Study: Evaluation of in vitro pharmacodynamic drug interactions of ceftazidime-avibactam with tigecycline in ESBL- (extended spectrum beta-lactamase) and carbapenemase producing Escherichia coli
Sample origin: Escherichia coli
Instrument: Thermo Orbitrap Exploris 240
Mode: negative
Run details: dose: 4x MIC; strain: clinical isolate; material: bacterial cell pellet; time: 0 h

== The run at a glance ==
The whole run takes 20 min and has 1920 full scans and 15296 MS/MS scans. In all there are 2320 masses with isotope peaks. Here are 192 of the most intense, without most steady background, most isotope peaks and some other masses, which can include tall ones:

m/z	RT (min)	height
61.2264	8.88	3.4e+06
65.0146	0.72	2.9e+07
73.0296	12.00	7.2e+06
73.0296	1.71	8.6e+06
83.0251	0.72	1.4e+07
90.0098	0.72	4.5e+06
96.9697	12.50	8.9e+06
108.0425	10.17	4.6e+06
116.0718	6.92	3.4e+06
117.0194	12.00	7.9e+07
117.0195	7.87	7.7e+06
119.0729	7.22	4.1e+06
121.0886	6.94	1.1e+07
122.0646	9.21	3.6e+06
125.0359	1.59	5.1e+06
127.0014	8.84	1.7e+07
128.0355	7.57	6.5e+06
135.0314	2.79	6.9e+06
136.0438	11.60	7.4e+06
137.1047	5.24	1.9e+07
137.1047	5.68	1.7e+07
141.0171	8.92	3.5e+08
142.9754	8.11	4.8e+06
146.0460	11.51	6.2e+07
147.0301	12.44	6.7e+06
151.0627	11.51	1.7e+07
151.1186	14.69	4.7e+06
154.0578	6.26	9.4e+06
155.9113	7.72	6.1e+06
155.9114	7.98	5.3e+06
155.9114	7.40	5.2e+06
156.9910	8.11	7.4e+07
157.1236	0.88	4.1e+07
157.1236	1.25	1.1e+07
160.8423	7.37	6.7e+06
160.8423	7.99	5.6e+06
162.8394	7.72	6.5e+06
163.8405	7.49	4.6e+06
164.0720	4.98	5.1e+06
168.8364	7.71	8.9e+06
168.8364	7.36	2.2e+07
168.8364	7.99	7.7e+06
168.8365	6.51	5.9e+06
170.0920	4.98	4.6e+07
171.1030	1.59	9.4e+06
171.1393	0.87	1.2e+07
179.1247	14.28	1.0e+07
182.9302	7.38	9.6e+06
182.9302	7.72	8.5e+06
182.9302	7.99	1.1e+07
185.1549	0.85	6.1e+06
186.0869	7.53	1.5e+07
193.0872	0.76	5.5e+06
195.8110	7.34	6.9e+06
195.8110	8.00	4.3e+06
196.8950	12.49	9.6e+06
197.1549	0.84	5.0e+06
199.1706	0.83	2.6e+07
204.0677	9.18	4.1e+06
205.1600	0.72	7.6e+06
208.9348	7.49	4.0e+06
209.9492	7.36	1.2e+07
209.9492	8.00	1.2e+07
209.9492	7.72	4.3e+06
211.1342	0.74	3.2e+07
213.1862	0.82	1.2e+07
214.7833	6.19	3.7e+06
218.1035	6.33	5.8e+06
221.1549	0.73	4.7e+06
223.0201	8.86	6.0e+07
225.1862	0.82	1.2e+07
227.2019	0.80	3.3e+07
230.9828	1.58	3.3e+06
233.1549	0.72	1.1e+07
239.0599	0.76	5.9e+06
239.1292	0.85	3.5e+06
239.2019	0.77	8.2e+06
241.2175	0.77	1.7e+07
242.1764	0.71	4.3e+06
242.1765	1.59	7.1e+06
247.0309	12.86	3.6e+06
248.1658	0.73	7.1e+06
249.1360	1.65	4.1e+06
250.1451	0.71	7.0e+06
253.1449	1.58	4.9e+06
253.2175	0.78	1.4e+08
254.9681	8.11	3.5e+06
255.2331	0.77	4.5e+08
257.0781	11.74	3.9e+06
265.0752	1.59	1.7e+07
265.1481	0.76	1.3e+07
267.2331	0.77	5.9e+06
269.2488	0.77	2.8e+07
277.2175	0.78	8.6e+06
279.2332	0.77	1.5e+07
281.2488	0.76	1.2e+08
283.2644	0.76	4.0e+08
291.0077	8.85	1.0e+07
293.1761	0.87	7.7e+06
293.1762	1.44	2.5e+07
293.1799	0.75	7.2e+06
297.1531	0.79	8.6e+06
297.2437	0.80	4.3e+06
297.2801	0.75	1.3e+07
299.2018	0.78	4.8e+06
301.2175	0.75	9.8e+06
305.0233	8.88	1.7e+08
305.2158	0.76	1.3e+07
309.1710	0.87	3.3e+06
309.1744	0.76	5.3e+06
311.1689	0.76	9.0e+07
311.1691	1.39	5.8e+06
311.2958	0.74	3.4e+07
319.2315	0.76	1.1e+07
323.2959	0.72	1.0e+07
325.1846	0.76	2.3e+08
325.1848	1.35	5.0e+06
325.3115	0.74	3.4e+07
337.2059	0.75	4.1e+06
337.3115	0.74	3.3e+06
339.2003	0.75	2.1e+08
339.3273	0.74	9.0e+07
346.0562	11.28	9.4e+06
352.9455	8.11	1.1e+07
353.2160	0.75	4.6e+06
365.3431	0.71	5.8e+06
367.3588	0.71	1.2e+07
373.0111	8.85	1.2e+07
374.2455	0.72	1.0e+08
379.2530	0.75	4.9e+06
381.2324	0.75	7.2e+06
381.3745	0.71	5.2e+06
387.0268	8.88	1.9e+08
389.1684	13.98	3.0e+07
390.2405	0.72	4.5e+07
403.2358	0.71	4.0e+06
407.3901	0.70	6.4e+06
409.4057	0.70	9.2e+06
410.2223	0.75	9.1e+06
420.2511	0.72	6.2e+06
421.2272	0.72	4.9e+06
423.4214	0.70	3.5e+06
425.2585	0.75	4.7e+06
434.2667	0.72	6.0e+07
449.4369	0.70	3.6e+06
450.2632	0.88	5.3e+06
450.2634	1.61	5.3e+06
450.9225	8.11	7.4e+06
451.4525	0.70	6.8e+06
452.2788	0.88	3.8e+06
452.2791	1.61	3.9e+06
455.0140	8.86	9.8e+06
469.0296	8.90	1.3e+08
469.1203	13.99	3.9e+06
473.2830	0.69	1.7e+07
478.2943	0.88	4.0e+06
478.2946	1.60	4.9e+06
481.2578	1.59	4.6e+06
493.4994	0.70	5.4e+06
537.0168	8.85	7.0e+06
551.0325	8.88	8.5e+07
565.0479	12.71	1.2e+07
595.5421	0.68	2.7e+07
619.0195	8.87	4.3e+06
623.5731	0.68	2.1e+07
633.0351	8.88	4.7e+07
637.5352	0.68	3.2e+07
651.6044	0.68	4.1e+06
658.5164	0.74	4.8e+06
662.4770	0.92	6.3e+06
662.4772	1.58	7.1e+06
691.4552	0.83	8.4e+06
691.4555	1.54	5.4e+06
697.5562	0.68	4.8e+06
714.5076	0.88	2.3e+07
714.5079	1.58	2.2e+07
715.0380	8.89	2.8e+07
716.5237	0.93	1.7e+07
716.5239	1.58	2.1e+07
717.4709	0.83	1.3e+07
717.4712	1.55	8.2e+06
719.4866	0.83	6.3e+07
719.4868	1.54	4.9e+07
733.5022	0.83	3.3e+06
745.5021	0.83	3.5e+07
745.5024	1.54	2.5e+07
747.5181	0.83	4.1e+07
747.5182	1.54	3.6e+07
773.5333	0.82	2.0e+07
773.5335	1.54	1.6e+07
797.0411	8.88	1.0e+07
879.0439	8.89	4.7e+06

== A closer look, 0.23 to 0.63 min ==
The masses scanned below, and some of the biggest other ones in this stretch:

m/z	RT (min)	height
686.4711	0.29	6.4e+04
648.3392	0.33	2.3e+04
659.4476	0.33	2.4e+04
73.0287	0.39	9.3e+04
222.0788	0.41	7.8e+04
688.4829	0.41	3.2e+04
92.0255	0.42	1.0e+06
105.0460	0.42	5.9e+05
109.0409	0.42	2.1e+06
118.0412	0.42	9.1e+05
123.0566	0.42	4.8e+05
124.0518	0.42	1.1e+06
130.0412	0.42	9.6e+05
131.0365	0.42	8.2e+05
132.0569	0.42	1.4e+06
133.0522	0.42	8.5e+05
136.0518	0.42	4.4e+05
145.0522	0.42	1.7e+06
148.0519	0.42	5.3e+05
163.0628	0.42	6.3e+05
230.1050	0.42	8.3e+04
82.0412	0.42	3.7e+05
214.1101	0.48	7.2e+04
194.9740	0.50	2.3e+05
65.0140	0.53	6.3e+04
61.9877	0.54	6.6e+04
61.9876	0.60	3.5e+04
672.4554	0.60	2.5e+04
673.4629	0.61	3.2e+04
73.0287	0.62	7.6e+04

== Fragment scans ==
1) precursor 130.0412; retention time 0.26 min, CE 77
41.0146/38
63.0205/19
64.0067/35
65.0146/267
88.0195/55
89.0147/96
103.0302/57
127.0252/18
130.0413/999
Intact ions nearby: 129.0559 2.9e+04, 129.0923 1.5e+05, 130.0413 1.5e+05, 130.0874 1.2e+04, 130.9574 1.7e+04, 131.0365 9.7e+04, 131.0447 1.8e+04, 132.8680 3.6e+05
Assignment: The ion is C7H4N3-.
Assigned peaks:
  64.0067 = C3N2-•
  65.0146 = C3HN2-
  130.0413 = C7H4N3- (precursor)

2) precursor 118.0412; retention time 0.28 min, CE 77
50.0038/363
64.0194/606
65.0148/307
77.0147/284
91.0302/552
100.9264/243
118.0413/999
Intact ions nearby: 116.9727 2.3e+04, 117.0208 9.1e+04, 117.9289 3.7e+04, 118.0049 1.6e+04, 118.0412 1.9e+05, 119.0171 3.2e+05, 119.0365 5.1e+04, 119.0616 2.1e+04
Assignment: The ion is C6H4N3-.
Assigned peaks:
  50.0038 = C3N-
  64.0194 = C4H2N-
  65.0148 = C3HN2-
  77.0147 = C4HN2-
  91.0302 = C5H3N2-
  118.0413 = C6H4N3- (precursor)

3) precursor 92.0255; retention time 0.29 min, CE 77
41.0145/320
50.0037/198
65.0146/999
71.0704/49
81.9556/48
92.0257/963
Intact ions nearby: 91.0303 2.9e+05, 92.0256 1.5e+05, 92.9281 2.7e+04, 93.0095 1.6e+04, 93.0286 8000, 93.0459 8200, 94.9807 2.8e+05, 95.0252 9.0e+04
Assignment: Ion C4H2N3-, likely [M-H]- of C4H3N3; structure open.
Assigned peaks:
  50.0037 = C3N-
  65.0146 = C3HN2-
  92.0257 = C4H2N3- (precursor)

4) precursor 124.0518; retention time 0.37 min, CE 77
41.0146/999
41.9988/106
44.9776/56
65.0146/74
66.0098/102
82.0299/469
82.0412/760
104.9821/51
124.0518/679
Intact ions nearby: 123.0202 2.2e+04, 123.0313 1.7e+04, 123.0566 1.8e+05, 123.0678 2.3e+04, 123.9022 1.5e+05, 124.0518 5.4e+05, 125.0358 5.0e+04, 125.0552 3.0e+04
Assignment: The ion is C5H6N3O-.
Assigned peaks:
  41.9988 = CNO-
  65.0146 = C3HN2-
  82.0299 = C4H4NO-
  82.0412 = C3H4N3-
  124.0518 = C5H6N3O- (precursor)

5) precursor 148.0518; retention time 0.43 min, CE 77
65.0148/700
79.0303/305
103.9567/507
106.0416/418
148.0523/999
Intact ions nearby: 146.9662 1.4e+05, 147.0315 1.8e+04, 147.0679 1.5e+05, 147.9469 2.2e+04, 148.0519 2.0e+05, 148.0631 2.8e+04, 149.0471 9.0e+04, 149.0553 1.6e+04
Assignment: Ion C7H6N3O-, likely [M-H]- of C7H7N3O; structure open.
Ranked candidates for C7H7N3O [M-H]-:
  5-methyl-1H-pyrazolo[1,5-a]pyrimidin-7-one, Cc1cc(=O)n2[nH]ccc2n1, p=0.09
  4-amino-6-methyl-2-oxo-1H-pyridine-3-carbonitrile, Cc1cc(N)c(C#N)c(=O)[nH]1, p=0.03
  something else, p=0.88
Assigned peaks:
  65.0148 = C3HN2-
  79.0303 = C4H3N2-
  106.0416 = C5H4N3-
  148.0523 = C7H6N3O- (precursor)

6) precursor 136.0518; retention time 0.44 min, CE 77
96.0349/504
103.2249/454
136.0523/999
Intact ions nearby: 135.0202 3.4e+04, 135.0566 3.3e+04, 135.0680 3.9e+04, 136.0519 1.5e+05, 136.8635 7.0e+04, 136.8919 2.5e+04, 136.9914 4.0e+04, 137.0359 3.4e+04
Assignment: The ion is C6H6N3O-. This ion alone may not settle the call.

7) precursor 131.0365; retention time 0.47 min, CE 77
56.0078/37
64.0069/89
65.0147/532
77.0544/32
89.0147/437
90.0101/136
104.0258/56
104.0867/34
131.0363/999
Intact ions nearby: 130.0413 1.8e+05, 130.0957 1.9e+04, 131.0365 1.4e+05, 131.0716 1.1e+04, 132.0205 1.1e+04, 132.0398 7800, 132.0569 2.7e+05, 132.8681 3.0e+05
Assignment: The ion is C6H3N4-.
Assigned peaks:
  64.0069 = C3N2-•
  65.0147 = C3HN2-
  90.0101 = C4N3-
  131.0363 = C6H3N4- (precursor)

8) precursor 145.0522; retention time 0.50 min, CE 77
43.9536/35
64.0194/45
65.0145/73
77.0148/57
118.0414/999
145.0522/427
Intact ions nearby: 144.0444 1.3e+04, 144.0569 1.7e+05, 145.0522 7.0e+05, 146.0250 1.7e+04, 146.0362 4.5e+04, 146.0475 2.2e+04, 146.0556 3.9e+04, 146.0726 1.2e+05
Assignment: Ion C7H5N4-, likely [M-H]- of C7H6N4; structure open.
Assigned peaks:
  64.0194 = C4H2N-
  65.0145 = C3HN2-
  77.0148 = C4HN2-
  118.0414 = C6H4N3-
  145.0522 = C7H5N4- (precursor)

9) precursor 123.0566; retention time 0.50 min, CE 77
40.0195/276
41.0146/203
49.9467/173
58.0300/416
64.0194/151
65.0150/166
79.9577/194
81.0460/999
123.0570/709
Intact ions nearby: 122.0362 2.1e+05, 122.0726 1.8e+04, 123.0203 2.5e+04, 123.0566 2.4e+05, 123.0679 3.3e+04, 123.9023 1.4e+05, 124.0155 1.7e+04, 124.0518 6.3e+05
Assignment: Ion C6H7N2O-, likely [M-H]- of C6H8N2O; structure open.
Ranked candidates for C6H8N2O [M-H]-:
  2-methyl-4-methylidene-1H-pyrimidin-6-one, C=C1CC(=O)NC(C)=N1, p=0.16
  N-[(E)-1-cyanoprop-1-en-2-yl]acetamide, CC(=O)NC(C)=CC#N, p=0.16
  N-(2H-pyrrol-5-yl)acetamide, CC(=O)NC1=NCC=C1, p=0.16
  something else, p=0.52
Assigned peaks:
  40.0195 = C2H2N-
  58.0300 = C2H4NO-
  64.0194 = C4H2N-
  65.0150 = C3HN2-
  81.0460 = C4H5N2-
  123.0570 = C6H7N2O- (precursor)

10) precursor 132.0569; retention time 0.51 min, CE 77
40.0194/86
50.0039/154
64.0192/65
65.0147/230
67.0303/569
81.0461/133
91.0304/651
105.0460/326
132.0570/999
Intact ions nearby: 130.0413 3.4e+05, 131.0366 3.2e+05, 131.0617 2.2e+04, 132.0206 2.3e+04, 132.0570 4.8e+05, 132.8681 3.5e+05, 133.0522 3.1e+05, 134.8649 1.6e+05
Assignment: The ion is C7H6N3-.
Assigned peaks:
  40.0194 = C2H2N-
  50.0039 = C3N-
  64.0192 = C4H2N-
  65.0147 = C3HN2-
  67.0303 = C3H3N2-
  91.0304 = C5H3N2-
  105.0460 = C6H5N2-
  132.0570 = C7H6N3- (precursor)

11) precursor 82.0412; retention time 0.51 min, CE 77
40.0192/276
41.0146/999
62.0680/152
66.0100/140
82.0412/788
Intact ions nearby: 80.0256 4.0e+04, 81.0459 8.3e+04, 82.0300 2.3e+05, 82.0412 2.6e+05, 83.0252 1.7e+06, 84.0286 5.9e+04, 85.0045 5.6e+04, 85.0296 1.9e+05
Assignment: The ion is C3H4N3-.
Assigned peaks:
  40.0192 = C2H2N-
  82.0412 = C3H4N3- (precursor)

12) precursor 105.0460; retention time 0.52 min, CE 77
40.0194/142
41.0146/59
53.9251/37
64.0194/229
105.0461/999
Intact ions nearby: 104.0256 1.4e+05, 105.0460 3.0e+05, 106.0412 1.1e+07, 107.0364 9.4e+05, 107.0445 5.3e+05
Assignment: The ion is C6H5N2-.
Assigned peaks:
  40.0194 = C2H2N-
  64.0194 = C4H2N-
  105.0461 = C6H5N2- (precursor)

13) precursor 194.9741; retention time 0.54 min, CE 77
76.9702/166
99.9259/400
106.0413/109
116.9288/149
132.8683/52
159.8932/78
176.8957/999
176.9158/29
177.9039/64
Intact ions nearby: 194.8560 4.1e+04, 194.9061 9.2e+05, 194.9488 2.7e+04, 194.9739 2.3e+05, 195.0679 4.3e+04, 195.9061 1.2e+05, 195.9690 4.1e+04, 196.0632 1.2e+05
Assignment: Likely inorganic or metal-containing ion. The spectrum may be mixed.

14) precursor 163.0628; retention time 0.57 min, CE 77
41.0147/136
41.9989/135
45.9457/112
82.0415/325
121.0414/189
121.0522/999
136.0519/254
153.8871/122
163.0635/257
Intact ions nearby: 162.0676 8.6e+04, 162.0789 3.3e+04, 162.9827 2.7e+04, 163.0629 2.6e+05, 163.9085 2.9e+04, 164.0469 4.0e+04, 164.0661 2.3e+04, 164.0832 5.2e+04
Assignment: Ion C7H7N4O-, likely [M-H]- of C7H8N4O; structure open.
Ranked candidates for C7H8N4O [M-H]-:
  2,5-dimethyl-1H-[1,2,4]triazolo[1,5-a]pyrimidin-7-one, Cc1cc(=O)n2[nH]c(C)nc2n1, p=0.08
  2-amino-5-methyl-6H-pyrazolo[1,5-a]pyrimidin-7-one, CC1=Nc2cc(N)nn2C(=O)C1, p=0.03
  something else, p=0.89
Assigned peaks:
  41.9989 = CNO-
  82.0415 = C3H4N3-
  121.0414 = C6H5N2O-
  121.0522 = C5H5N4-
  136.0519 = C6H6N3O-
  163.0635 = C7H7N4O- (precursor)

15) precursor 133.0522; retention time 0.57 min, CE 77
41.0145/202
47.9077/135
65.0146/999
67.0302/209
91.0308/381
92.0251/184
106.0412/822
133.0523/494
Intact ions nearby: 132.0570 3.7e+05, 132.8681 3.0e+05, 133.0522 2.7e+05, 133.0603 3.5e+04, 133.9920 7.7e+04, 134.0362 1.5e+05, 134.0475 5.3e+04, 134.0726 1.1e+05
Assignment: The ion is C6H5N4-.
Assigned peaks:
  65.0146 = C3HN2-
  67.0302 = C3H3N2-
  91.0308 = C5H3N2-
  92.0251 = C4H2N3-
  106.0412 = C5H4N3-
  133.0523 = C6H5N4- (precursor)

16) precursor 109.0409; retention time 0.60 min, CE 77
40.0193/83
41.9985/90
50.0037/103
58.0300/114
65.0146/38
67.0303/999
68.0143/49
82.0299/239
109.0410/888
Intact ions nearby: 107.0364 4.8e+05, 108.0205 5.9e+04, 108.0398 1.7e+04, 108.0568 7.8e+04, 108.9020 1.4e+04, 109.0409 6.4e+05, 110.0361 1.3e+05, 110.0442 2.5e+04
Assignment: Ion C5H5N2O-, likely [M-H]- of C5H6N2O; structure open.
Ranked candidates for C5H6N2O [M-H]-:
  N-[(Z)-2-cyanoethenyl]acetamide, CC(=O)NC=CC#N, p=0.31
  N-(1-cyanoethenyl)acetamide, C=C(C#N)NC(C)=O, p=0.08
  something else, p=0.61
Assigned peaks:
  40.0193 = C2H2N-
  41.9985 = CNO-
  50.0037 = C3N-
  67.0303 = C3H3N2-
  68.0143 = C3H2NO-
  82.0299 = C4H4NO-
  109.0410 = C5H5N2O- (precursor)

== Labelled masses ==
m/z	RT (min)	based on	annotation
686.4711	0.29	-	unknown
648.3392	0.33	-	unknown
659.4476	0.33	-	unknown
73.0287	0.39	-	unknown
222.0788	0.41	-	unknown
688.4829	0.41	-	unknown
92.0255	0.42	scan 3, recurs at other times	probably C4H3N3 [M-H]- (perhaps background, or a peak's tail)
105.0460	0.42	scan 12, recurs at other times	C6H5N2- (perhaps background, or a peak's tail)
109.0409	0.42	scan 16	probably C5H6N2O [M-H]-
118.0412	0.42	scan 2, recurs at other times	C6H4N3- (perhaps background, or a peak's tail)
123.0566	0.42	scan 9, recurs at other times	probably C6H8N2O [M-H]- (perhaps background, or a peak's tail)
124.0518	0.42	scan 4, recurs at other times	C5H6N3O- (perhaps background, or a peak's tail)
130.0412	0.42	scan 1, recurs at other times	C7H4N3- (perhaps background, or a peak's tail)
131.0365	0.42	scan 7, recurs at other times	C6H3N4- (perhaps background, or a peak's tail)
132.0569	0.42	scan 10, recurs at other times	C7H6N3- (perhaps background, or a peak's tail)
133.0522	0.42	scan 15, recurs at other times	C6H5N4- (perhaps background, or a peak's tail)
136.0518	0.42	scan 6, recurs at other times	probably C6H6N3O- (perhaps background, or a peak's tail)
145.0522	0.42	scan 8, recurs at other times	probably C7H6N4 [M-H]- (perhaps background, or a peak's tail)
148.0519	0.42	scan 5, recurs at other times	probably C7H7N3O [M-H]- (perhaps background, or a peak's tail)
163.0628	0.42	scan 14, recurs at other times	probably C7H8N4O [M-H]- (perhaps background, or a peak's tail)
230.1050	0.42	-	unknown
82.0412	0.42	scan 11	C3H4N3-
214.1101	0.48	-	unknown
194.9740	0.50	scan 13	probably an inorganic or metal-containing ion
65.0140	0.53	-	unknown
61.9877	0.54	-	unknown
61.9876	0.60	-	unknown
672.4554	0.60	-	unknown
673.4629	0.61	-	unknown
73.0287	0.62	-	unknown